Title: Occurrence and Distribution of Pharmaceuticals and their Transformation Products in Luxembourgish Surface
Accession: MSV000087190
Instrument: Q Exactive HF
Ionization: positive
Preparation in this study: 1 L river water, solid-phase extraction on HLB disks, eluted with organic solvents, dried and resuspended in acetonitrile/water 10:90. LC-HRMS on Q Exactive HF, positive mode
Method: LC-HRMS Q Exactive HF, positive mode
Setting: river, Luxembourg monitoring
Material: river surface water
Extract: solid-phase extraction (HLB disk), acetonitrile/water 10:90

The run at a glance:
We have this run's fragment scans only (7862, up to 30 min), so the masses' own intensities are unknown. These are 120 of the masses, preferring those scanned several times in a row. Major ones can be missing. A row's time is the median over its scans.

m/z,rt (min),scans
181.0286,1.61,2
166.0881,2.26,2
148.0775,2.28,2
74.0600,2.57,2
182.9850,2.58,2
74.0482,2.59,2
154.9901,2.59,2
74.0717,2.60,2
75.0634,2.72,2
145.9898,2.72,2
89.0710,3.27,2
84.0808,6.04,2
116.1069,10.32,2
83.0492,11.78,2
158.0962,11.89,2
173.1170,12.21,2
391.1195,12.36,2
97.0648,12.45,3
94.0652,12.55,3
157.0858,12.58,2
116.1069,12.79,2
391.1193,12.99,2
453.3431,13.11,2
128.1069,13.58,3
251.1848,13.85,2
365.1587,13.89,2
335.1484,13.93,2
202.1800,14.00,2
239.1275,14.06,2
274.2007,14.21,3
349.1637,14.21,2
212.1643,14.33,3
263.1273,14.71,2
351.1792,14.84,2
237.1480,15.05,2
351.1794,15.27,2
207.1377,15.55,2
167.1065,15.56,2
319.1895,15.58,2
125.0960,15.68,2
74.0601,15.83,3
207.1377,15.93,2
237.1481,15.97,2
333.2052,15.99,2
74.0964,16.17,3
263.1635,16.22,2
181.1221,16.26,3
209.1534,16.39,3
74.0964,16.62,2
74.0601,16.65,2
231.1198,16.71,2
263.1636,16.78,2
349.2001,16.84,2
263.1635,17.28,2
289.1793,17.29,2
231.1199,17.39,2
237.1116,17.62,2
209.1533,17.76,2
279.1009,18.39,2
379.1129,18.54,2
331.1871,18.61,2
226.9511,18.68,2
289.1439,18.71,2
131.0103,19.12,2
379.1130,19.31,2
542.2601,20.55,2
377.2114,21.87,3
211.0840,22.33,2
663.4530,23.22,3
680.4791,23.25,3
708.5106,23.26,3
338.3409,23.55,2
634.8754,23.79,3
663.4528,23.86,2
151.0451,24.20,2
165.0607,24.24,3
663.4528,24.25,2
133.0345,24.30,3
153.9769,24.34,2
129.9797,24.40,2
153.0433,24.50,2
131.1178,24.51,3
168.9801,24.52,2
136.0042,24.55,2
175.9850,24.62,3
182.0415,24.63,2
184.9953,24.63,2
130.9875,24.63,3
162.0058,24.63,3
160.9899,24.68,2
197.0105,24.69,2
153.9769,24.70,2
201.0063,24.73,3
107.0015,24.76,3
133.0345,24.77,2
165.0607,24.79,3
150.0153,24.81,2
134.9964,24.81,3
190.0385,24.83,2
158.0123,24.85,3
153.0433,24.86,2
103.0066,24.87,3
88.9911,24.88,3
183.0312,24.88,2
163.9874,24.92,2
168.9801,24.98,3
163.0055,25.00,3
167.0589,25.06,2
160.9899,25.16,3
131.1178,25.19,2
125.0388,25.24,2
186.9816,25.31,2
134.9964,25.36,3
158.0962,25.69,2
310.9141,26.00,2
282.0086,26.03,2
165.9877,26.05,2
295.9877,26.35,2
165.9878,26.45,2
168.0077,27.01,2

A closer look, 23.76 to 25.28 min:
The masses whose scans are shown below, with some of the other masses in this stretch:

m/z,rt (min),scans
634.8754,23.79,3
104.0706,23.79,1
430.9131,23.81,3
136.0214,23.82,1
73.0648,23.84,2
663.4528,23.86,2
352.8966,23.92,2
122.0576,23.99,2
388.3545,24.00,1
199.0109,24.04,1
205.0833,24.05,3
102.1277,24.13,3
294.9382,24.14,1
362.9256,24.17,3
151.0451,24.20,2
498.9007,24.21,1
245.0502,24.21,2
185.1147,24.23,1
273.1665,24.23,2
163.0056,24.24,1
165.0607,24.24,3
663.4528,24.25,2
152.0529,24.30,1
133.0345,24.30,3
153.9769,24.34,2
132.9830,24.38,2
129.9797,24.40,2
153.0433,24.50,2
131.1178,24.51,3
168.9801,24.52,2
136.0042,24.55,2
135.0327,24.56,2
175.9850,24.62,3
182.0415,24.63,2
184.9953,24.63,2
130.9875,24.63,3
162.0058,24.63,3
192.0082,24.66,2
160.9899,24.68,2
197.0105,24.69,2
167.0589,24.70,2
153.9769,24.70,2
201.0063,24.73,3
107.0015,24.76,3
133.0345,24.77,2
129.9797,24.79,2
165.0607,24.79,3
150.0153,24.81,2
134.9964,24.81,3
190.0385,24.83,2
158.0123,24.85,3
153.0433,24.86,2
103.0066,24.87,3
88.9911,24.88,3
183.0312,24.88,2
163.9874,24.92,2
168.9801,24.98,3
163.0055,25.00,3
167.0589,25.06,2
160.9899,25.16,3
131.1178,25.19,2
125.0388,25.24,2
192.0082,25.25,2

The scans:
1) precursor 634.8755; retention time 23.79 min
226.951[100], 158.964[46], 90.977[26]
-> Reads as salt cluster ion.

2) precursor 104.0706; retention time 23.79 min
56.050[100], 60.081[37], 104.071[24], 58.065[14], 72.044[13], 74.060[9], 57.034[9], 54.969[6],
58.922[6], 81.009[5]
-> Likely formula C4H9NO2 ([M+H]+, ion C4H10NO2+).
Peaks: 56.050 = C3H6N+ (CH4O2 lost); 57.034 = C3H5O+ (CH5NO lost); 58.065 = C3H8N+ (CH2O2 lost); 60.081 = C3H10N+ (CO2 lost); 72.044 = C3H6NO+ (CH4O lost); 74.060 = C3H8NO+ (CH2O lost); 104.071 = C4H10NO2+ (precursor)

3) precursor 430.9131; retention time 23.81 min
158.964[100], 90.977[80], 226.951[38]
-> Reads as salt cluster ion.

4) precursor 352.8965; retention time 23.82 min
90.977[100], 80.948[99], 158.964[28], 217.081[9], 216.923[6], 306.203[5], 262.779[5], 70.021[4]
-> Reads as inorganic or metal-containing ion.

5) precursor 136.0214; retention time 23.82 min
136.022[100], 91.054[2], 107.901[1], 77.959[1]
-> Ion formula probably C7H6NS+.

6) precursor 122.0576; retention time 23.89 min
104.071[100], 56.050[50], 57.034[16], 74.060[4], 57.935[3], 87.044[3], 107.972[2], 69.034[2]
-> Ion formula probably C7H8NO+.

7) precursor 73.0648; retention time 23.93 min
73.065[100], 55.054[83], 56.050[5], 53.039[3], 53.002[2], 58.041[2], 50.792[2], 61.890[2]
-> Likely formula C4H8O ([M+H]+, ion C4H9O+).
Possible structures for C4H8O [M+H]+ (probability): Tetrahydrofuran, C1CCOC1 (0.18); Butanone, CCC(C)=O (0.08); 2-methylpropanal, CC(C)C=O (0.06); Cyclobutanol, OC1CCC1 (0.03); other (0.65)
Peaks: 55.054 = C4H7+ (H2O lost); 73.065 = C4H9O+ (precursor)

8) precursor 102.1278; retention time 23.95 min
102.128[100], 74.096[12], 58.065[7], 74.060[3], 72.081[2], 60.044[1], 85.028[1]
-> Likely Triethylamine, CCN(CC)CC (C6H15N, [M+H]+). Likely class: Organonitrogen compounds.
Possible structures for C6H15N [M+H]+ (probability): Triethylamine, CCN(CC)CC (0.76); other (0.24)
Peaks: 58.065 = C3H8N+ (C3H8 lost); 72.081 = C4H10N+ (C2H6 lost); 74.096 = C4H12N+ (C2H4 lost); 102.128 = C6H16N+ (precursor)

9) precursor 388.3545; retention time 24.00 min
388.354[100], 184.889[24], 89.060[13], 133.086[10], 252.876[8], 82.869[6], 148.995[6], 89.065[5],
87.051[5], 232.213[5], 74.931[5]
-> By mass alone: 133.086 C6H13O3+, 89.060 C4H9O2+. Commonly read as 133.086 (polyethylene glycol unit), 89.060 (polyethylene glycol unit), though other structures fit.

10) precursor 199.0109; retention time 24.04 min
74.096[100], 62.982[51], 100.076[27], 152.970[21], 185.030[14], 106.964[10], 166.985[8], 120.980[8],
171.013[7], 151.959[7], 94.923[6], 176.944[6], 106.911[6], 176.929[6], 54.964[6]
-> Reads as inorganic or metal-containing ion.

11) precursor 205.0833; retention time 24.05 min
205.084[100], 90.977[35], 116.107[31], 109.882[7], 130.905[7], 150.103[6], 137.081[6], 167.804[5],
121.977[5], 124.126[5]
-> By mass alone: 137.081 C5H13O4+, 116.107 C6H14NO+.

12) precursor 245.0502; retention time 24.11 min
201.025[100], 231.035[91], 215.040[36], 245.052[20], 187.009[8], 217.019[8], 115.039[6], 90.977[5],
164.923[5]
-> Formula candidates: C10H14ClN2OS+, score 0.08. Losses from the precursor: CH2O to 215.040.

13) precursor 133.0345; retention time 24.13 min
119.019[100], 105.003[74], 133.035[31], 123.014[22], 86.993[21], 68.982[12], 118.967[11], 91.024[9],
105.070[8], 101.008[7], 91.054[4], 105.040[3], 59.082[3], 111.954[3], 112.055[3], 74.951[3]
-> Probably not a sample metabolite as such: magnesium adduct ion, MgC3H9O4+.

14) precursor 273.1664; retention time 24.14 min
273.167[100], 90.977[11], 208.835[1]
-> Reads as inorganic or metal-containing ion. This scan alone may not settle the call.

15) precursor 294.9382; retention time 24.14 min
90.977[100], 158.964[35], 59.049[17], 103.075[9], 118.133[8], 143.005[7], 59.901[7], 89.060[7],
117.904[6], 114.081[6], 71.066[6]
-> Reads as salt cluster ion.

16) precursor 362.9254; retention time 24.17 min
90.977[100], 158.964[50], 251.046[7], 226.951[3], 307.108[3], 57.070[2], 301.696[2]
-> Reads as salt cluster ion.

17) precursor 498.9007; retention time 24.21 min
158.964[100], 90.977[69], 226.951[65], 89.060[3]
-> Reads as salt cluster ion.

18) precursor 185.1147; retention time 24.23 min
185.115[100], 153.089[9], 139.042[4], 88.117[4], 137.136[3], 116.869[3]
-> Ion formula probably C8H18NaO3+.

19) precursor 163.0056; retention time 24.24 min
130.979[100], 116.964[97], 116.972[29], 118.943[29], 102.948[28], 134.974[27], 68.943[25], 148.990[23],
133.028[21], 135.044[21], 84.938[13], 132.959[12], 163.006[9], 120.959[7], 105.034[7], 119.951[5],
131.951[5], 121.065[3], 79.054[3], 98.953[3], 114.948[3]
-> Reads as inorganic or metal-containing ion.

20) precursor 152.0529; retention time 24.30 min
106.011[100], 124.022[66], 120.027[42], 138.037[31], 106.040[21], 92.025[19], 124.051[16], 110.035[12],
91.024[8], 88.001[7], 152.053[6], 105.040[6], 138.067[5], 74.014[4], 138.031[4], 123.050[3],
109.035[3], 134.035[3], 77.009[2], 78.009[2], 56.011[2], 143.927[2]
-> Probably not a sample metabolite as such: magnesium adduct ion, MgC3H12O5+.

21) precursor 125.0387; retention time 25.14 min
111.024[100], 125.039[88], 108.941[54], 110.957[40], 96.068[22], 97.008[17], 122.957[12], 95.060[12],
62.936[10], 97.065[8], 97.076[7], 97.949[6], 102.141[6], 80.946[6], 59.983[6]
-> Losses from the precursor: C2H4 to 97.008.

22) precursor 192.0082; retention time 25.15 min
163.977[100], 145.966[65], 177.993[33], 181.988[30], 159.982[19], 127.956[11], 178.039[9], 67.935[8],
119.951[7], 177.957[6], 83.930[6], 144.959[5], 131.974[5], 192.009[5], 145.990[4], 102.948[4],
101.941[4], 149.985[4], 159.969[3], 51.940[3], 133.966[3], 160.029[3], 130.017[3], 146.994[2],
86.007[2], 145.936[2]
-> Reads as inorganic or metal-containing ion.

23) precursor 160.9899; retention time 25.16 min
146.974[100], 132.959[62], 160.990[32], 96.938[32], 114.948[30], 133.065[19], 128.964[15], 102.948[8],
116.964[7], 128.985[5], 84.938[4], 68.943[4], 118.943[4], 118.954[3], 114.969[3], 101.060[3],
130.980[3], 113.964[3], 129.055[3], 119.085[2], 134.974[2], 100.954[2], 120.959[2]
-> Reads as inorganic or metal-containing ion.

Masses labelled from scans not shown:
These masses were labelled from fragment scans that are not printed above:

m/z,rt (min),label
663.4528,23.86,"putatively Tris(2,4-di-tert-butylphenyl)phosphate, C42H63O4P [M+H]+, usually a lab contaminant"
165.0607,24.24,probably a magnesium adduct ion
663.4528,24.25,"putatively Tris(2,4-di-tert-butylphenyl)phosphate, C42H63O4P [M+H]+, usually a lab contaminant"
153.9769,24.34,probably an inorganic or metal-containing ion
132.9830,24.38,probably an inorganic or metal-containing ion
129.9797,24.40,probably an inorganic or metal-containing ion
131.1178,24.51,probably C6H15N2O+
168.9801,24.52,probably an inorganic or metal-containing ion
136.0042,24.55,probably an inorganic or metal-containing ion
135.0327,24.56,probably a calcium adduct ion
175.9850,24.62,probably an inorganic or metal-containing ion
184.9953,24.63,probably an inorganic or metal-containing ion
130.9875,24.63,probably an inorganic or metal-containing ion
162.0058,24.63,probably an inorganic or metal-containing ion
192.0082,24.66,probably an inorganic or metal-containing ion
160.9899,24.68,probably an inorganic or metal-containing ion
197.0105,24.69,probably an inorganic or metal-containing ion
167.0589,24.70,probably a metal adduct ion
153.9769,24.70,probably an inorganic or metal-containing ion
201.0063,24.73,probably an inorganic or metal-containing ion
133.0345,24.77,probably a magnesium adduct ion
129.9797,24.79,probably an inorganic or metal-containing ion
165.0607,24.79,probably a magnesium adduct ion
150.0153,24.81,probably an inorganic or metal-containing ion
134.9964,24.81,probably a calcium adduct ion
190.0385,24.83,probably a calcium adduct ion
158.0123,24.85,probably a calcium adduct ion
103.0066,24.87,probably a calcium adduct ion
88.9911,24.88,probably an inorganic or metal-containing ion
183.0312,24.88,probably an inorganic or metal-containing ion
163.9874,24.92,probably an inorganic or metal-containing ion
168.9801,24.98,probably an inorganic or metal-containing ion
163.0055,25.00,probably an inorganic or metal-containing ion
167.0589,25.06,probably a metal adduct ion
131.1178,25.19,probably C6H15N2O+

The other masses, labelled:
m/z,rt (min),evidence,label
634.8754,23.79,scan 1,probably a salt cluster ion
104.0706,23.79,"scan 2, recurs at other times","probably C4H9NO2 [M+H]+ (perhaps background, or a peak's tail)"
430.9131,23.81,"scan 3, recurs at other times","probably a salt cluster ion (perhaps background, or a peak's tail)"
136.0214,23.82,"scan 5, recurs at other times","tentatively C7H6NS+ (perhaps background, or a peak's tail)"
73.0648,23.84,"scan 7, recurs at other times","probably C4H8O [M+H]+ (perhaps background, or a peak's tail)"
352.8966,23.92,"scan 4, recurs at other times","probably an inorganic or metal-containing ion (perhaps background, or a peak's tail)"
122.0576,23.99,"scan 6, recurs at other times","tentatively C7H8NO+ (perhaps background, or a peak's tail)"
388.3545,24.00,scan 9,no label
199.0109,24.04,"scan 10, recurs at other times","probably an inorganic or metal-containing ion (perhaps background, or a peak's tail)"
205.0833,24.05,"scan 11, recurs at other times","no label (perhaps background, or a peak's tail)"
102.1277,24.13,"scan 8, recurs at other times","likely Triethylamine, C6H15N [M+H]+, usually a lab contaminant (perhaps background, or a peak's tail)"
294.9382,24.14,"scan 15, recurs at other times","probably a salt cluster ion (perhaps background, or a peak's tail)"
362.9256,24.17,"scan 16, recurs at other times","probably a salt cluster ion (perhaps background, or a peak's tail)"
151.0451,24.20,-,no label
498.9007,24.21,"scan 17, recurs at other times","probably a salt cluster ion (perhaps background, or a peak's tail)"
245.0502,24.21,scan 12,no label
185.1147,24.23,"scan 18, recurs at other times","tentatively C8H18NaO3+ (perhaps background, or a peak's tail)"
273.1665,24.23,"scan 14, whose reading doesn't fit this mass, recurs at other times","no label (perhaps background, or a peak's tail)"
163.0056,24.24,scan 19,probably an inorganic or metal-containing ion
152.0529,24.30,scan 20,probably a magnesium adduct ion
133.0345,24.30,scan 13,probably a magnesium adduct ion
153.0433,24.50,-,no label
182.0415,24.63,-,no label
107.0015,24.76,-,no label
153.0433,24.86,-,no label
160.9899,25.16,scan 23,probably an inorganic or metal-containing ion
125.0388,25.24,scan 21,no label
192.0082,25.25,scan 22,probably an inorganic or metal-containing ion